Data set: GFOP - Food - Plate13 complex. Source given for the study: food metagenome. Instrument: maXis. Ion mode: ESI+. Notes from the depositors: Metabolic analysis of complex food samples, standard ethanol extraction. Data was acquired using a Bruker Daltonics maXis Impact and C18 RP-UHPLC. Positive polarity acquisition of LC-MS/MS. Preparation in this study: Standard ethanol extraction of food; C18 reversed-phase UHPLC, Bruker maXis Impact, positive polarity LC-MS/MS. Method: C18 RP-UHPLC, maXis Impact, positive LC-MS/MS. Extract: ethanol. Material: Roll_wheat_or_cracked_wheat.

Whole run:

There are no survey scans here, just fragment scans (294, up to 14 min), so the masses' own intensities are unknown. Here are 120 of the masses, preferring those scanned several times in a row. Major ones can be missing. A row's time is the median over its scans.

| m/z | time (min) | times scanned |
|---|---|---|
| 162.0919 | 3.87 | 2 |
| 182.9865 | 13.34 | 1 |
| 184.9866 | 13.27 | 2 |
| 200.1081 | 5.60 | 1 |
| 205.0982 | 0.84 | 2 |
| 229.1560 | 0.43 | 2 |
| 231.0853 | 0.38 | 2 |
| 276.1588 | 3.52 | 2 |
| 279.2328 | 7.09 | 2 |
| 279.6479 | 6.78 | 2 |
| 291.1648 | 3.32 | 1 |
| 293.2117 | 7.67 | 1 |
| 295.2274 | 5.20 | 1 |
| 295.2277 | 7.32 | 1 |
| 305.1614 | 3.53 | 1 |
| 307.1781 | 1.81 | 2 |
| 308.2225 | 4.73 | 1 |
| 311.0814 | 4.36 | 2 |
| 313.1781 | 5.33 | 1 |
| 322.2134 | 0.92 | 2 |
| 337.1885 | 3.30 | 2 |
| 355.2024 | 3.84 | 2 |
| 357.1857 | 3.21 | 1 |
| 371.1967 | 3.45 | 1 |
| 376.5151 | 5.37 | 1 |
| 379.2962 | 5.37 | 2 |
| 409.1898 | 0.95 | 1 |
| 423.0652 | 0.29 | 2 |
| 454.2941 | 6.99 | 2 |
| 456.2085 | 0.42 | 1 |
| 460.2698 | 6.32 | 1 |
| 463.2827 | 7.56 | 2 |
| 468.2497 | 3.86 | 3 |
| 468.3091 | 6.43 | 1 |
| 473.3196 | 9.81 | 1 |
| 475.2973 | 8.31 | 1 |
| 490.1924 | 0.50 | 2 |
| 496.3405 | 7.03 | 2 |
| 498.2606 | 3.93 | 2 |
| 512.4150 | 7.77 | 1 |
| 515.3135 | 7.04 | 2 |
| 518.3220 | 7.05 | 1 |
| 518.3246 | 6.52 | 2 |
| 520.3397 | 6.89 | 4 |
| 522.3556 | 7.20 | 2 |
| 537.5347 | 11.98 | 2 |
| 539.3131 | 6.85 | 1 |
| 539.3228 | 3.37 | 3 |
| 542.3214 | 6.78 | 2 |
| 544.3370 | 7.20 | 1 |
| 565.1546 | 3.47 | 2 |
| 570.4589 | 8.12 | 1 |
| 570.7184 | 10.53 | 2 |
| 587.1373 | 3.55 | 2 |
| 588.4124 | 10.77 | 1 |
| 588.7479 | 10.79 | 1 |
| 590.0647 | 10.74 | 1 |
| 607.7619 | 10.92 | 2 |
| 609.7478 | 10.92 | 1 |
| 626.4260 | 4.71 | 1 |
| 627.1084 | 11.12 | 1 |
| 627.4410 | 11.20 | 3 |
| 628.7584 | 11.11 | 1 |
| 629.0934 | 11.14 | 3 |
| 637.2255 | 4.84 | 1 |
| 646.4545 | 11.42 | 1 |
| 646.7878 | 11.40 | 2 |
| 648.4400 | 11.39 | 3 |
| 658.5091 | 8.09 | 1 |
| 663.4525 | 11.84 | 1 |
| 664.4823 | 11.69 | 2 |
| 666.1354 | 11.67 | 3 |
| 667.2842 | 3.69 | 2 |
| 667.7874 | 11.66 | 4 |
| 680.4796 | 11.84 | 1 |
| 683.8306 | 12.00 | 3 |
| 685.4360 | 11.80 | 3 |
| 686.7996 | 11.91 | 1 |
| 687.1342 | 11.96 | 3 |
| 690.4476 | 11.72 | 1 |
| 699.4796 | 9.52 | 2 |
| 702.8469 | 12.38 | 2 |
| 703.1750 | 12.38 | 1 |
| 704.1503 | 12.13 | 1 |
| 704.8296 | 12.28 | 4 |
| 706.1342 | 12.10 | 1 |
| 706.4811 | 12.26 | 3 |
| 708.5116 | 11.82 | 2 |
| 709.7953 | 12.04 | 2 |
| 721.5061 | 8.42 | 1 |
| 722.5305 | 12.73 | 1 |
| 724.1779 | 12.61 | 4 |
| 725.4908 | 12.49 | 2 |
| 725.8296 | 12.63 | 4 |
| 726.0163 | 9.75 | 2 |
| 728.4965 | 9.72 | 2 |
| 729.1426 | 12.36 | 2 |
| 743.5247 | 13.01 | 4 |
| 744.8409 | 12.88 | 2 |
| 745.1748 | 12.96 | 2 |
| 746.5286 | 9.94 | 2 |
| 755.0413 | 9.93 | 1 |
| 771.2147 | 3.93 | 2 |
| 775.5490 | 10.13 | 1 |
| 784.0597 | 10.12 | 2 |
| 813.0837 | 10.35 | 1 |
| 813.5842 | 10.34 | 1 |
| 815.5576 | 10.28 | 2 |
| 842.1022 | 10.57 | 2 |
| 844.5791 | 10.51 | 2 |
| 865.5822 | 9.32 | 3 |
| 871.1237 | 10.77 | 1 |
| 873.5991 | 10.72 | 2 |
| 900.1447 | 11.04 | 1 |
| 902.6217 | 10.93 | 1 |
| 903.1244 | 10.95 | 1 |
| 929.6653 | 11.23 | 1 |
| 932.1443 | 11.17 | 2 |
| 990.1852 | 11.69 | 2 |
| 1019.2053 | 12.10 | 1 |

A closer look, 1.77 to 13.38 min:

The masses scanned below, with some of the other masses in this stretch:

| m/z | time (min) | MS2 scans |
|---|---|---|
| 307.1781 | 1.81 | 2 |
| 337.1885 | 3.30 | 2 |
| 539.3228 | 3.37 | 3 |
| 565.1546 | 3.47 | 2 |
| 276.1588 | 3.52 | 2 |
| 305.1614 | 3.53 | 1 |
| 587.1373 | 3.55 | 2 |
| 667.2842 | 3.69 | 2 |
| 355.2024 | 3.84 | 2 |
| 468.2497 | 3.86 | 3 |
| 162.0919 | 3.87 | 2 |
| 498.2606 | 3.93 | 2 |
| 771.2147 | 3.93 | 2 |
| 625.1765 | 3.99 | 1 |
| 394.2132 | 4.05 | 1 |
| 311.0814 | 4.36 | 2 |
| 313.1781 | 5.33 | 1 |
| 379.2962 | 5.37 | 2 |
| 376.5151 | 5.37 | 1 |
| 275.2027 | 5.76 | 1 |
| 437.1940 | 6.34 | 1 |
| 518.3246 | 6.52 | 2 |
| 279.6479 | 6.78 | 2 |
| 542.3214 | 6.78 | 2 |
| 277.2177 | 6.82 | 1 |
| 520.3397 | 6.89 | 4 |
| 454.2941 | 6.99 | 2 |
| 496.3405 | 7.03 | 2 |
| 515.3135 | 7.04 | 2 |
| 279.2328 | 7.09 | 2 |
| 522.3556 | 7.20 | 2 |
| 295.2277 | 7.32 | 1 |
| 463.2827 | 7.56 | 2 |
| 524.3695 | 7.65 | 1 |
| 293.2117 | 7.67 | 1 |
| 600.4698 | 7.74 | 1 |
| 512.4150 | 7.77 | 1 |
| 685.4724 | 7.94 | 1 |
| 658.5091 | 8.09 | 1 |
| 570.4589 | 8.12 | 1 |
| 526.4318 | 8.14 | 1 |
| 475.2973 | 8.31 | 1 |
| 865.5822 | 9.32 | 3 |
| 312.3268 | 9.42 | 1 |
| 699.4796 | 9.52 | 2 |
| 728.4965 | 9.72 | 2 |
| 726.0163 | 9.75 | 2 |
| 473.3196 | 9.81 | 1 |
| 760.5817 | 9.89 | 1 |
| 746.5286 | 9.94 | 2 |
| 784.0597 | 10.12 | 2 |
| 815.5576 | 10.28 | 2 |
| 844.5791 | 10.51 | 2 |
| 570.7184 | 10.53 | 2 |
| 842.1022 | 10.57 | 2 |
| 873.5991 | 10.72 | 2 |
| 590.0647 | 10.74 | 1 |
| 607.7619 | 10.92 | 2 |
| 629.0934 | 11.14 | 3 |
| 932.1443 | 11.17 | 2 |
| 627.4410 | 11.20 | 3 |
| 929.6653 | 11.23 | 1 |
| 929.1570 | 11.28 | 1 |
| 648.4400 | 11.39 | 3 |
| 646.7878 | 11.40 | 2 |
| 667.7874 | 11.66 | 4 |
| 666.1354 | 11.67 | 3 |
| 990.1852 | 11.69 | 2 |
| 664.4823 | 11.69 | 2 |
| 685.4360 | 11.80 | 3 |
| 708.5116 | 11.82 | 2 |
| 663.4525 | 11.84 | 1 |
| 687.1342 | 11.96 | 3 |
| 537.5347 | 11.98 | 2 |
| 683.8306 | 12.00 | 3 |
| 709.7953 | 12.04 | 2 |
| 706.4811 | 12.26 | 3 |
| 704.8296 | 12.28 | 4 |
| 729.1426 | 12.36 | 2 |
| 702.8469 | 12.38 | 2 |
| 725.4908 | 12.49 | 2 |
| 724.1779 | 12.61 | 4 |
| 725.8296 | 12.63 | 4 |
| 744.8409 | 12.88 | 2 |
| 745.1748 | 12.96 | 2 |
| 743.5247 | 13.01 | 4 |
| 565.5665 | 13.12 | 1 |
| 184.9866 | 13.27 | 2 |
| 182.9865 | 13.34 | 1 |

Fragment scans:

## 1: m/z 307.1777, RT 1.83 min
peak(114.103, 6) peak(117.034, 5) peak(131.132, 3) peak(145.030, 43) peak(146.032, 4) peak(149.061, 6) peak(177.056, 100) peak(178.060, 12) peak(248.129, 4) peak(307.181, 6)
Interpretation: [M+H]+, C15H22N4O3, COc1cc(C=CC(=O)NCCCCN=C(N)N)ccc1O, Feruloyl agmatine [level 2].
Peaks:
- 114.103 C5H12N3+
- 117.034 C8H5O+
- 145.030 C9H5O2+
- 149.061 C9H9O2+
- 177.056 C10H9O3+ feruloyl acylium
- 248.129 C14H18NO3+ (loss of CH5N3)
- 307.181 C15H23N4O3+ (precursor)

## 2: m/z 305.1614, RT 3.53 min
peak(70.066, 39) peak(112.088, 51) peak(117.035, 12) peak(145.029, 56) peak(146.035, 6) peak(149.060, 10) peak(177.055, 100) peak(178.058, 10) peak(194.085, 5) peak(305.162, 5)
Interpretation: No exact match. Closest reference: Feruloyl agmatine, COc1cc(C=CC(=O)NCCCCN=C(N)N)ccc1O ([M+H]+ 307.1765), shifted by -2.0157 (-H2). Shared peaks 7, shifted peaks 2. Formula C15H20N4O3, [M+H]+. Treat the relationship as a lead only.
Peaks:
- 112.088 C5H10N3+
- 117.035 C8H5O+
- 145.029 C9H5O2+
- 149.060 C9H9O2+
- 177.055 C10H9O3+
- 305.162 C15H21N4O3+ (precursor)

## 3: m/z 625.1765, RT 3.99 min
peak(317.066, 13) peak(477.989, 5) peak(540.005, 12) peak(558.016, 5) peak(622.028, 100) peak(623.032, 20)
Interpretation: Ion formula C28H33O16+; adduct and structure open. Much of the strong signal is not assigned to this ion.

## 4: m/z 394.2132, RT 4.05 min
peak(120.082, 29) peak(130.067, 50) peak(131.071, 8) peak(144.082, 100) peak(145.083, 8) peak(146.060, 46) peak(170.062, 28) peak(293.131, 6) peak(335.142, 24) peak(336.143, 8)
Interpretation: Ion C23H28N3O3+, likely [M]+ of C23H28N3O3; structure open. Confidence 0.88.
Ranked candidates for C23H28N3O3 [M]+:
- C[N+](C)(C)C(Cc1c[nH]c2ccccc12)C(=O)NC(Cc1ccccc1)C(=O)O (in silico) (0.21)
- something else (0.79)
Peaks:
- 120.082 C8H10N+
- 130.067 C9H8N+
- 144.082 C10H10N+
- 146.060 C9H8NO+
- 170.062 C11H8NO+
- 293.131 C18H17N2O2+
- 335.142 C20H19N2O3+ (loss of C3H9N)

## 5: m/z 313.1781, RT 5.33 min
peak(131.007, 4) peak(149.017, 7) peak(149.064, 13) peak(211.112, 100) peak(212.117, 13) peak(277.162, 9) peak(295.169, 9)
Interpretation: Formula candidates: C20H25O3+ 0.70. If C20H25O3+: peaks explained: 295.169 C20H23O2+, 277.162 C20H21O+, 211.112 C15H15O+.

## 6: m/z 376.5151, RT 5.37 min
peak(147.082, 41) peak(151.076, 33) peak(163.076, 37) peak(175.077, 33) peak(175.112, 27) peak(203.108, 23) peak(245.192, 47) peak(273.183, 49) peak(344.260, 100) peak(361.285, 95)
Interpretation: Not annotated.

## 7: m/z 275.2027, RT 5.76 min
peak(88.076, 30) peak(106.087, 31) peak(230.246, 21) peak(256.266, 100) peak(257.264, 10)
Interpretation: Ion formula C18H27O2+; adduct and structure open. A better scan would help confirm this.

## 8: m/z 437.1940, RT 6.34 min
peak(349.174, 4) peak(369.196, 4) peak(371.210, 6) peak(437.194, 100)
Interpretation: Ion formula C24H30NaO6+; adduct and structure open. This ion alone may not settle the call.

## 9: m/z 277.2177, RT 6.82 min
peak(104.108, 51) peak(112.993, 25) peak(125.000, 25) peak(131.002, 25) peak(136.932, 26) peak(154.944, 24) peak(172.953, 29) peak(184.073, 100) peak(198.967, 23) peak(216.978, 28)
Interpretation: No annotation.

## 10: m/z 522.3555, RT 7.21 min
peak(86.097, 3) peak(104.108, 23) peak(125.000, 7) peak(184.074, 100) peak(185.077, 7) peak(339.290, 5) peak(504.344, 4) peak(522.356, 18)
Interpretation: Lipid: LPC 18:1 (C26H52NO7P, [M+H]+). Double-bond position and branching are not determined.
Peaks:
- 104.108 C5H14NO+
- 125.000 C2H6O4P+
- 184.074 C5H15NO4P+
- 339.290 C21H39O3+
- 504.344 C26H51NO6P+ (loss of H2O)
- 522.356 C26H53NO7P+ (precursor)

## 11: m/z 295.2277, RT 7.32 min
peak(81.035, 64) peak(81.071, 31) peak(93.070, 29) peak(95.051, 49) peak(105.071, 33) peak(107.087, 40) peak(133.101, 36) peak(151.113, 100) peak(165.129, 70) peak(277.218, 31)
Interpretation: Tentatively the lipid FA 18:3;O (C18H30O3, [M+H]+). Confidence 0.56.
Peaks:
- 81.035 C5H5O+
- 81.071 C6H9+
- 93.070 C7H9+
- 105.071 C8H9+
- 107.087 C8H11+
- 133.101 C10H13+
- 151.113 C10H15O+
- 165.129 C11H17O+
- 277.218 C18H29O2+ (loss of H2O)

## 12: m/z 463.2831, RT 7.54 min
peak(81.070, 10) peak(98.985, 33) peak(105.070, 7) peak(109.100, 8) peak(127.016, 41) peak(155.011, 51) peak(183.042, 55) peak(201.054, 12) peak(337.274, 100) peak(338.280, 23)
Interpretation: [M+H]+ of C23H43O7P; a weak lead is CCCCCC=CCC=CCCCCCCCC(=O)OCC(O)COP(=O)(O)OCC or something close to it. Confidence 0.52. Likely class: Glycerophospholipids.
Ranked candidates for C23H43O7P [M+H]+:
- CCCCCC=CCC=CCCCCCCCC(=O)OCC(O)COP(=O)(O)OCC (0.41)
- CCCCCC=CCC=CCCCCCCCC(=O)OC(CO)COP(=O)(O)OCC (in silico) (0.05)
- something else (0.54)
Peaks:
- 81.070 C6H9+
- 98.985 H4O4P+
- 105.070 C8H9+
- 127.016 C2H8O4P+
- 155.011 C3H8O5P+
- 183.042 C5H12O5P+
- 201.054 C5H14O6P+
- 337.274 C21H37O3+

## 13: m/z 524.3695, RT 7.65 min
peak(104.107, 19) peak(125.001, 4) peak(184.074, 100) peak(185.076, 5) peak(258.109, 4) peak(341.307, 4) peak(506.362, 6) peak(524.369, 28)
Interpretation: [M+H]+ of LPC 18:0, C26H54NO7P (rule-based lipid annotation).
Peaks:
- 104.107 C5H14NO+
- 125.001 C2H6O4P+
- 184.074 C5H15NO4P+
- 506.362 C26H53NO6P+ (loss of H2O)
- 524.369 C26H55NO7P+ (precursor)

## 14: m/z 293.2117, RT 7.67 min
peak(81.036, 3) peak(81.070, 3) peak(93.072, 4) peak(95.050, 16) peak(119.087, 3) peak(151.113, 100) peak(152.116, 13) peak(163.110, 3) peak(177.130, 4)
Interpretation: Ion formula C18H29O3+; adduct and structure open. A better scan would help confirm this. Confidence 0.97.
Ranked candidates for C18H28O3 [M+H]+:
- FA 18:4+1O, CCC=CCC1C(=O)C=CC1CCCCCCCC(=O)O (0.06)
- 12,13(S)-EOTrE, CCC=CCC1OC1=CC=CCCCCCCCC(=O)O (0.04)
- something else (0.90)
Peaks:
- 95.050 C6H7O+
- 151.113 C10H15O+

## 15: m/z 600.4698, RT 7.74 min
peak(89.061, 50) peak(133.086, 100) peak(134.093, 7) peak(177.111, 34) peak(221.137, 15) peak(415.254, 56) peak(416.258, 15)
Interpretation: Likely Polidocanol, CCCCCCCCCCCCOCCOCCOCCOCCOCCOCCOCCOCCOCCO or a close isomer (C30H62O10, [M+NH4]+). Confidence 0.73. Likely class: Organooxygen compounds.
Peaks:
- 89.061 C4H9O2+
- 133.086 C6H13O3+
- 415.254 C18H39O10+

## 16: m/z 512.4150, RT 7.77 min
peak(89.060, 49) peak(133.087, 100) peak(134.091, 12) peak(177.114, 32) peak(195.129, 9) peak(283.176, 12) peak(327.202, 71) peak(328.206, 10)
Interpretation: Ion C26H58NO8+, likely [M+NH4]+ of C26H54O8; structure open. Confidence 0.93. Likely class: Organooxygen compounds.
Ranked candidates for C26H54O8 [M+NH4]+:
- Dodecylheptaglycol, CCCCCCCCCCCCOCCOCCOCCOCCOCCOCCOCCO (0.38)
- CCCCCCCCCCC(C)OCCOCCOCCOCCOCCOCCOCCO (in silico) (0.04)
- CCCCCCCC(CCCC)OCCOCCOCCOCCOCCOCCOCCO (0.04)
- something else (0.54)
Peaks:
- 89.060 C4H9O2+
- 133.087 C6H13O3+
- 177.114 C8H17O4+
- 283.176 C12H27O7+
- 327.202 C14H31O8+

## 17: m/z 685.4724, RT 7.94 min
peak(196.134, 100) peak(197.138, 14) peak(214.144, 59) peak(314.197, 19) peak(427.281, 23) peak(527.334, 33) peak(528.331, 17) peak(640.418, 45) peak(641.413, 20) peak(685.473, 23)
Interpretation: [M+NH4]+ of C35H61N3O9; a weak lead is Enniatin I, CCC(C)C1OC(=O)C(C(C)C)N(C)C(=O)C(C(C)C)OC(=O)C(C(C)C)N(C)C(=O)C(C(C)CC)OC(=O)C(C(C)C)N(C)C1=O or something close to it. Confidence 0.52.
Peaks:
- 196.134 C11H18NO2+
- 214.144 C11H20NO3+
- 314.197 C16H28NO5+
- 527.334 C27H47N2O8+
- 528.331 C26H46N3O8+
- 640.418 C33H58N3O9+ (loss of C2H7N)
- 641.413 C32H57N4O9+ (loss of C3H8)
- 685.473 C35H65N4O9+ (precursor)

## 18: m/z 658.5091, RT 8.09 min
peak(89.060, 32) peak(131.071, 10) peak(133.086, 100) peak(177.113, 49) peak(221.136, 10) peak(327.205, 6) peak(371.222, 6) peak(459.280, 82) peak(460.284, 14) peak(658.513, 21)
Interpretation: Ion C33H72NO11+, likely [M+NH4]+ of C33H68O11; structure open. Confidence 0.92. Likely class: Organooxygen compounds.
Ranked candidates for C33H68O11 [M+NH4]+:
- CCCCCCCCCCCC(C)OCCOCCOCCOCCOCCOCCOCCOCCOCCOCCO (0.13)
- C13-Alcohol-10-ethoxylate, CCCCCCCCCCCCCOCCOCCOCCOCCOCCOCCOCCOCCOCCOCCO (0.11)
- something else (0.76)
Peaks:
- 89.060 C4H9O2+
- 131.071 C6H11O3+
- 133.086 C6H13O3+
- 177.113 C8H17O4+
- 459.280 C20H43O11+
- 658.513 C33H72NO11+ (precursor)

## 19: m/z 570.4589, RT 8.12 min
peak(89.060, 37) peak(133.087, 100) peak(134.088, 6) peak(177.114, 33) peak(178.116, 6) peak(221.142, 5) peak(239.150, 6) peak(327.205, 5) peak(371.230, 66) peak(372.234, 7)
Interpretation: Ion C29H64NO9+, likely [M+NH4]+ of C29H60O9; structure open. Confidence 0.94. Likely class: Organooxygen compounds.
Ranked candidates for C29H60O9 [M+NH4]+:
- CCCCCCCCCCCC(C)OCCOCCOCCOCCOCCOCCOCCOCCO (0.26)
- CCCCCCCCCCCCCOCCOCCOCCOCCOCCOCCOCCOCCO (0.14)
- CCCCCCCCCCC(CC)OCCOCCOCCOCCOCCOCCOCCOCCO (in silico) (0.04)
- CCCCCCC(CCCCCC)OCCOCCOCCOCCOCCOCCOCCOCCO (in silico) (0.03)
- something else (0.53)
Peaks:
- 89.060 C4H9O2+
- 133.087 C6H13O3+
- 177.114 C8H17O4+
- 239.150 C10H23O6+
- 327.205 C14H31O8+
- 371.230 C16H35O9+

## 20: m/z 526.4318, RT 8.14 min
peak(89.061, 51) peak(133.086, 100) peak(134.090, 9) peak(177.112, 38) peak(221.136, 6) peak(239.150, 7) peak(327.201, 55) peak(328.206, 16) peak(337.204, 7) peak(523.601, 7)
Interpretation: Ion C27H60NO8+, likely [M+NH4]+ of C27H56O8; structure open. Confidence 0.96.
Ranked candidates for C27H56O8 [M+NH4]+:
- CCCCCCCCCCCCCOCCOCCOCCOCCOCCOCCOCCO (0.19)
- CCCCCCCCCCCC(C)OCCOCCOCCOCCOCCOCCOCCO (in silico) (0.10)
- something else (0.71)
Peaks:
- 239.150 C10H23O6+
- 327.201 C14H31O8+

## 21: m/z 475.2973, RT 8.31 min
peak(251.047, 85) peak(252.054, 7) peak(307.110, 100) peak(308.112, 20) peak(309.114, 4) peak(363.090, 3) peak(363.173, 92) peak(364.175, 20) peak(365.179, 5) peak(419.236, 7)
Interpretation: Ion C28H44O4P+, likely [M+H]+ of C28H43O4P; structure open. Confidence 0.90.
Peaks:
- 251.047 C12H12O4P+
- 307.110 C16H20O4P+
- 363.173 C20H28O4P+
- 419.236 C24H36O4P+ (loss of C4H8)

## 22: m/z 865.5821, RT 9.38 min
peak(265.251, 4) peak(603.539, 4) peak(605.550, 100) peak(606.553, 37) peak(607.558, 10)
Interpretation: Ion C45H86O13P+, likely [M+H]+ of C45H85O13P; structure open. Confidence 0.99.
Peaks:
- 603.539 C39H71O4+

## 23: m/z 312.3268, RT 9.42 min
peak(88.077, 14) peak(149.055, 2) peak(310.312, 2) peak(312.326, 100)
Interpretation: Ion formula C20H42NO+; adduct and structure open. Confidence 0.98.
Peaks:
- 88.077 C4H10NO+
- 312.326 C20H42NO+ (precursor)

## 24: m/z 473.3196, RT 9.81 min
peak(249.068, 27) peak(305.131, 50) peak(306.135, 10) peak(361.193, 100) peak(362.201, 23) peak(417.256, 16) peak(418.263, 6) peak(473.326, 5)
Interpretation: Ion C29H46O3P+, likely [M+H]+ of C29H45O3P; structure open. Confidence 0.94. Likely class: Benzene and substituted derivatives.
Ranked candidates for C29H45O3P [M+H]+:
- CC(C)(C)c1ccc(OP(C)(=O)Oc2ccc(C(C)(C)C)cc2C(C)(C)C)c(C(C)(C)C)c1 (0.25)
- bis(2,4-ditert-butylphenyl) methyl phosphite, COP(Oc1ccc(C(C)(C)C)cc1C(C)(C)C)Oc1ccc(C(C)(C)C)cc1C(C)(C)C (0.14)
- Cc1cc(C(C)(C)C)c(OP(O)Oc2ccc(C(C)(C)C)cc2C(C)(C)C)c(C(C)(C)C)c1 (0.11)
- something else (0.50)
Peaks:
- 249.068 C13H14O3P+
- 305.131 C17H22O3P+
- 361.193 C21H30O3P+
- 417.256 C25H38O3P+ (loss of C4H8)

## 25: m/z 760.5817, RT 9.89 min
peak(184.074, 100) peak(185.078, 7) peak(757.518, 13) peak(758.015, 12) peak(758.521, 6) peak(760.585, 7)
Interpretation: Lipid PC 34:1 (C42H82NO8P, [M+H]+); chains and positions are not fixed. Confidence 0.98.
Peaks:
- 184.074 C5H15NO4P+
- 760.585 C42H83NO8P+ (precursor)

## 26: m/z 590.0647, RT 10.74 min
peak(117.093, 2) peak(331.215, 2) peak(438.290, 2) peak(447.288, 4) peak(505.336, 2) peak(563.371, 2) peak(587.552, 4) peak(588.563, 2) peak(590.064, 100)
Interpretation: Likely inorganic or metal-containing ion. A better scan would help confirm this. Confidence 0.78.

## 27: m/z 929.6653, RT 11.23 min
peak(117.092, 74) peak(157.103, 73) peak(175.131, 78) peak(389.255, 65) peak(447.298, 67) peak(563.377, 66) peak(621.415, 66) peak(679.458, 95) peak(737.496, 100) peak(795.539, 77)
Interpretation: Fragments with one fitting formula: 157.103 C12H13+.

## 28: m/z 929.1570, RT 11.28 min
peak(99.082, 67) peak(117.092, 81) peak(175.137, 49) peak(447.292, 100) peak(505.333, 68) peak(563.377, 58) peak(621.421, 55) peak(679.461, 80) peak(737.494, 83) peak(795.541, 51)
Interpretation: Fragments with one fitting formula: 99.082 C6H11O+.

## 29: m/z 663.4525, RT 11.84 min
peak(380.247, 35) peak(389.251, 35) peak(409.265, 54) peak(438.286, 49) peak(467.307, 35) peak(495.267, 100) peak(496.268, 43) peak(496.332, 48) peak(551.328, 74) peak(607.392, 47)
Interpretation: Likely Tris(2,4-di-tert-butylphenyl)phosphate, CC(C)(C)c1ccc(OP(=O)(Oc2ccc(C(C)(C)C)cc2C(C)(C)C)Oc2ccc(C(C)(C)C)cc2C(C)(C)C)c(C(C)(C)C)c1 or a close isomer (C42H63O4P, [M+H]+).

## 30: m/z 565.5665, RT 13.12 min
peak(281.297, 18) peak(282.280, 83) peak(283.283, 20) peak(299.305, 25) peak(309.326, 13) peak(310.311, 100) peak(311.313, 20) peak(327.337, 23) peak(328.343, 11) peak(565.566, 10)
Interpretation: [M+H]+ of C36H72N2O2; a weak lead is N-[2-(hexadecanoylamino)ethyl]octadecanamide, CCCCCCCCCCCCCCCCCC(=O)NCCNC(=O)CCCCCCCCCCCCCCC or something close to it. Confidence 0.65.
Peaks:
- 281.297 C18H37N2+
- 282.280 C18H36NO+
- 299.305 C18H39N2O+
- 309.326 C20H41N2+
- 310.311 C20H40NO+
- 327.337 C20H43N2O+
- 565.566 C36H73N2O2+ (precursor)

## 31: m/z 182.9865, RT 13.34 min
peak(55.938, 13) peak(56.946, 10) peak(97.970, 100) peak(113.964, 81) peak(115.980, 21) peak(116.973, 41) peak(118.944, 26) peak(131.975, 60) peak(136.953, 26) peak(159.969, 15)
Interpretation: Likely inorganic or metal-containing ion. Confidence 0.80.

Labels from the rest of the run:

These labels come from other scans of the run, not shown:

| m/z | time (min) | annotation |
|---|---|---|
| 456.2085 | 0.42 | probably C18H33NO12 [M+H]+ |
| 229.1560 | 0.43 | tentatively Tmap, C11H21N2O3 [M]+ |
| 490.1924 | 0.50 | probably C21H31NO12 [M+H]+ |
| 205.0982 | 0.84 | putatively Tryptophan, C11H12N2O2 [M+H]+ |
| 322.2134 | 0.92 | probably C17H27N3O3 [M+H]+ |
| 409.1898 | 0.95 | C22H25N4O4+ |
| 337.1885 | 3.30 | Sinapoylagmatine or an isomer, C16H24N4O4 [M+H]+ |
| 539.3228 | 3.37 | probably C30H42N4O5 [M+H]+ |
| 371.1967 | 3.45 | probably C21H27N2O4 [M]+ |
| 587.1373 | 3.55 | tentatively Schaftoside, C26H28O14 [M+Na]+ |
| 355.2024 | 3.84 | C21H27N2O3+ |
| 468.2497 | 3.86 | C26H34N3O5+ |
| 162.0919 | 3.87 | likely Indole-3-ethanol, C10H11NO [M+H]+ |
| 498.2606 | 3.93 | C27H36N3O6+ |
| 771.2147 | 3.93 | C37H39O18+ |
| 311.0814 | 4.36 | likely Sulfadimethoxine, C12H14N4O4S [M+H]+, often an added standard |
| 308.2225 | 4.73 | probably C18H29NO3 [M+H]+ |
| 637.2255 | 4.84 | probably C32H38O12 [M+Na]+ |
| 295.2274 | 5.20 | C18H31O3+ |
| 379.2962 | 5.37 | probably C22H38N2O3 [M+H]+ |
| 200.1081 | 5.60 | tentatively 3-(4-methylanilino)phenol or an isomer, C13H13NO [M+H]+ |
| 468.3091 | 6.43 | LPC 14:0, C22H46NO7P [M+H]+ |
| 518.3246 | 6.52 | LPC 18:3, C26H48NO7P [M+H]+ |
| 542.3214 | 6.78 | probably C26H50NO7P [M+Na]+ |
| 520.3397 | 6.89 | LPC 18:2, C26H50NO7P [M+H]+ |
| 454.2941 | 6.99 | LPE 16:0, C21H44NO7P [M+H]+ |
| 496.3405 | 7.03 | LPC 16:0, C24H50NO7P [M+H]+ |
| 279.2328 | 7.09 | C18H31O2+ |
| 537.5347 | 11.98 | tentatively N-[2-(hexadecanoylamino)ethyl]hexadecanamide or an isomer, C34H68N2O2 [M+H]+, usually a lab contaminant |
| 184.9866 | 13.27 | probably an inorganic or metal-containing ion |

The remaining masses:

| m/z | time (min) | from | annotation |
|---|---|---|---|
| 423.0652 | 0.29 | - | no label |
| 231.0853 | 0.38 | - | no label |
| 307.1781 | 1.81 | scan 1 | putatively Feruloyl agmatine, C15H22N4O3 [M+H]+ |
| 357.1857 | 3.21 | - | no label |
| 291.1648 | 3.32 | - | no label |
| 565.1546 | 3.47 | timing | probably [M+H]+ of the molecule that gives 587.1373 (tentatively Schaftoside) |
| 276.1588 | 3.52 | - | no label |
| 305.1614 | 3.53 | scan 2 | probably C15H20N4O3 [M+H]+ |
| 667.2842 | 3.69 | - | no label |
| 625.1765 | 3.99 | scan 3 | probably C28H33O16+ (the spectrum may be mixed) |
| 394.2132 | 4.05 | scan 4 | probably C23H28N3O3 [M]+ |
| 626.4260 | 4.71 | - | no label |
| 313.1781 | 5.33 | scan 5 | no label |
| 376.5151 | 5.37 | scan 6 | no label |
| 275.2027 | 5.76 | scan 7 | probably C18H27O2+ |
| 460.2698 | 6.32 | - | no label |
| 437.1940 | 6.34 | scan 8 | probably C24H30NaO6+ |
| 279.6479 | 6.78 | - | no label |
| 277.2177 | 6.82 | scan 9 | no label |
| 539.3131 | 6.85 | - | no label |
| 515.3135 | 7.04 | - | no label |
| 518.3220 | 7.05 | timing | probably [M+Na]+ of the molecule that gives 496.3405 (LPC 16:0) |
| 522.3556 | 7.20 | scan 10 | LPC 18:1, C26H52NO7P [M+H]+ |
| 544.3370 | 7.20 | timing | probably [M+Na]+ of the molecule that gives 522.3556 (LPC 18:1) |
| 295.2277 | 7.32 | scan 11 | tentatively FA 18:3;O, C18H30O3 [M+H]+ |
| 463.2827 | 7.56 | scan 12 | tentatively CCCCCC=CCC=CCCCCCCCC(=O)OCC(O)COP(=O)(O)OCC or an isomer, C23H43O7P [M+H]+ |
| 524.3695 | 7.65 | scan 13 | LPC 18:0, C26H54NO7P [M+H]+ |
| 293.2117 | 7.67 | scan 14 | probably C18H29O3+ |
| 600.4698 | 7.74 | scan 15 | likely Polidocanol or an isomer, C30H62O10 [M+NH4]+, usually a lab contaminant |
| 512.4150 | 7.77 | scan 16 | probably C26H54O8 [M+NH4]+ |
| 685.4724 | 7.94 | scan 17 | tentatively Enniatin I or an isomer, C35H61N3O9 [M+NH4]+ |
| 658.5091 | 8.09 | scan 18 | probably C33H68O11 [M+NH4]+ |
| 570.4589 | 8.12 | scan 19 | probably C29H60O9 [M+NH4]+ |
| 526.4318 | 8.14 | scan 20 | probably C27H56O8 [M+NH4]+ |
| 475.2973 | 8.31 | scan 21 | probably C28H43O4P [M+H]+ |
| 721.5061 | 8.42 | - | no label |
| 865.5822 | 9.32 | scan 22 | probably C45H85O13P [M+H]+ |
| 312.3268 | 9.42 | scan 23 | C20H42NO+ |
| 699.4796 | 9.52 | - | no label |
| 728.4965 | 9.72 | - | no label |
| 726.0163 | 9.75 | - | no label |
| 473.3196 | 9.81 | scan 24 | probably C29H45O3P [M+H]+ |
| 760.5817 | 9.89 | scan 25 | PC 34:1, C42H82NO8P [M+H]+ |
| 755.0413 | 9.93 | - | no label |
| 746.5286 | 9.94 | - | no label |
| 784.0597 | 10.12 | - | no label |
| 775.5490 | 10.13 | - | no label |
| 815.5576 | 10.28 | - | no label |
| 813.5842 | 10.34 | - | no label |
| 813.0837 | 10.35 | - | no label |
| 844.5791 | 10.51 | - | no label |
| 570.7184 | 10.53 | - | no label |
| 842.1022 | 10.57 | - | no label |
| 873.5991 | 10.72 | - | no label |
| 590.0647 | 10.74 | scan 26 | probably an inorganic or metal-containing ion |
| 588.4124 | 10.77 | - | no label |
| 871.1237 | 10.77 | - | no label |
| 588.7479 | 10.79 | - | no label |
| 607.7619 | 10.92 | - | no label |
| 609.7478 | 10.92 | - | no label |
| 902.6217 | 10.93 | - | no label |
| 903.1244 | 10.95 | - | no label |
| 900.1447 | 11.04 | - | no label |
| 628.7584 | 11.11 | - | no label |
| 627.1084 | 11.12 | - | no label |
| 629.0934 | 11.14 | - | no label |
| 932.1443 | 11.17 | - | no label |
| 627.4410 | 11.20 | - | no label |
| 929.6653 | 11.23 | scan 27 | no label |
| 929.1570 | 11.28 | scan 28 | no label |
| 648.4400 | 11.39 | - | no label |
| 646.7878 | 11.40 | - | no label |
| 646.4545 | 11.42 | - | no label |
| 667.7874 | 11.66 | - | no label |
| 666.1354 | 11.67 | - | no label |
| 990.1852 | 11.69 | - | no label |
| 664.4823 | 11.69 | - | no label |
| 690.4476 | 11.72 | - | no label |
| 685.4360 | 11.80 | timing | probably [M+Na]+ of the molecule that gives 663.4525 (likely Tris(2,4-di-tert-butylphenyl)phosphate or an isomer), usually a lab contaminant |
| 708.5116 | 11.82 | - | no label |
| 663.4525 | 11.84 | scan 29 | likely Tris(2,4-di-tert-butylphenyl)phosphate or an isomer, C42H63O4P [M+H]+, usually a lab contaminant |
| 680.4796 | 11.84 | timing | probably [M+NH4]+ of the molecule that gives 663.4525 (likely Tris(2,4-di-tert-butylphenyl)phosphate or an isomer), usually a lab contaminant |
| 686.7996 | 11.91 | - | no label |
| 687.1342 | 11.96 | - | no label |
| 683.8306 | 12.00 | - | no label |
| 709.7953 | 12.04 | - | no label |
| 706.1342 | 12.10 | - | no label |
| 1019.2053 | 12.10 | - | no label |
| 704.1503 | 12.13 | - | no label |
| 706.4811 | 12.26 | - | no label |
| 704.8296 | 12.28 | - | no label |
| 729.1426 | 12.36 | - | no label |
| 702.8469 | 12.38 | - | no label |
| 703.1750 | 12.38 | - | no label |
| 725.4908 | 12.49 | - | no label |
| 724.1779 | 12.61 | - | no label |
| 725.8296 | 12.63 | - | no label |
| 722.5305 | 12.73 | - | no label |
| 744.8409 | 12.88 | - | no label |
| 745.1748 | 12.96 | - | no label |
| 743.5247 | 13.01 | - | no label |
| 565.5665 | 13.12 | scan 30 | tentatively N-[2-(hexadecanoylamino)ethyl]octadecanamide or an isomer, C36H72N2O2 [M+H]+, usually a lab contaminant |
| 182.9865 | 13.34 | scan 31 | probably an inorganic or metal-containing ion |

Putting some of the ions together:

- At 3.55 min, 2 masses probably come from one molecule, tentatively Schaftoside (C26H28O14): 587.1373 [M+Na]+ and 565.1546 [M+H]+.
- At 7.03 min, 2 masses probably come from one molecule, LPC 16:0 (C24H50NO7P): 496.3405 [M+H]+ and 518.3220 [M+Na]+.
- At 7.20 min, 2 masses probably come from one molecule, LPC 18:1 (C26H52NO7P): 522.3556 [M+H]+ and 544.3370 [M+Na]+.
- At 11.84 min, 3 masses probably come from one molecule, likely Tris(2,4-di-tert-butylphenyl)phosphate or an isomer (C42H63O4P), usually a lab contaminant: 663.4525 [M+H]+, 685.4360 [M+Na]+ and 680.4796 [M+NH4]+.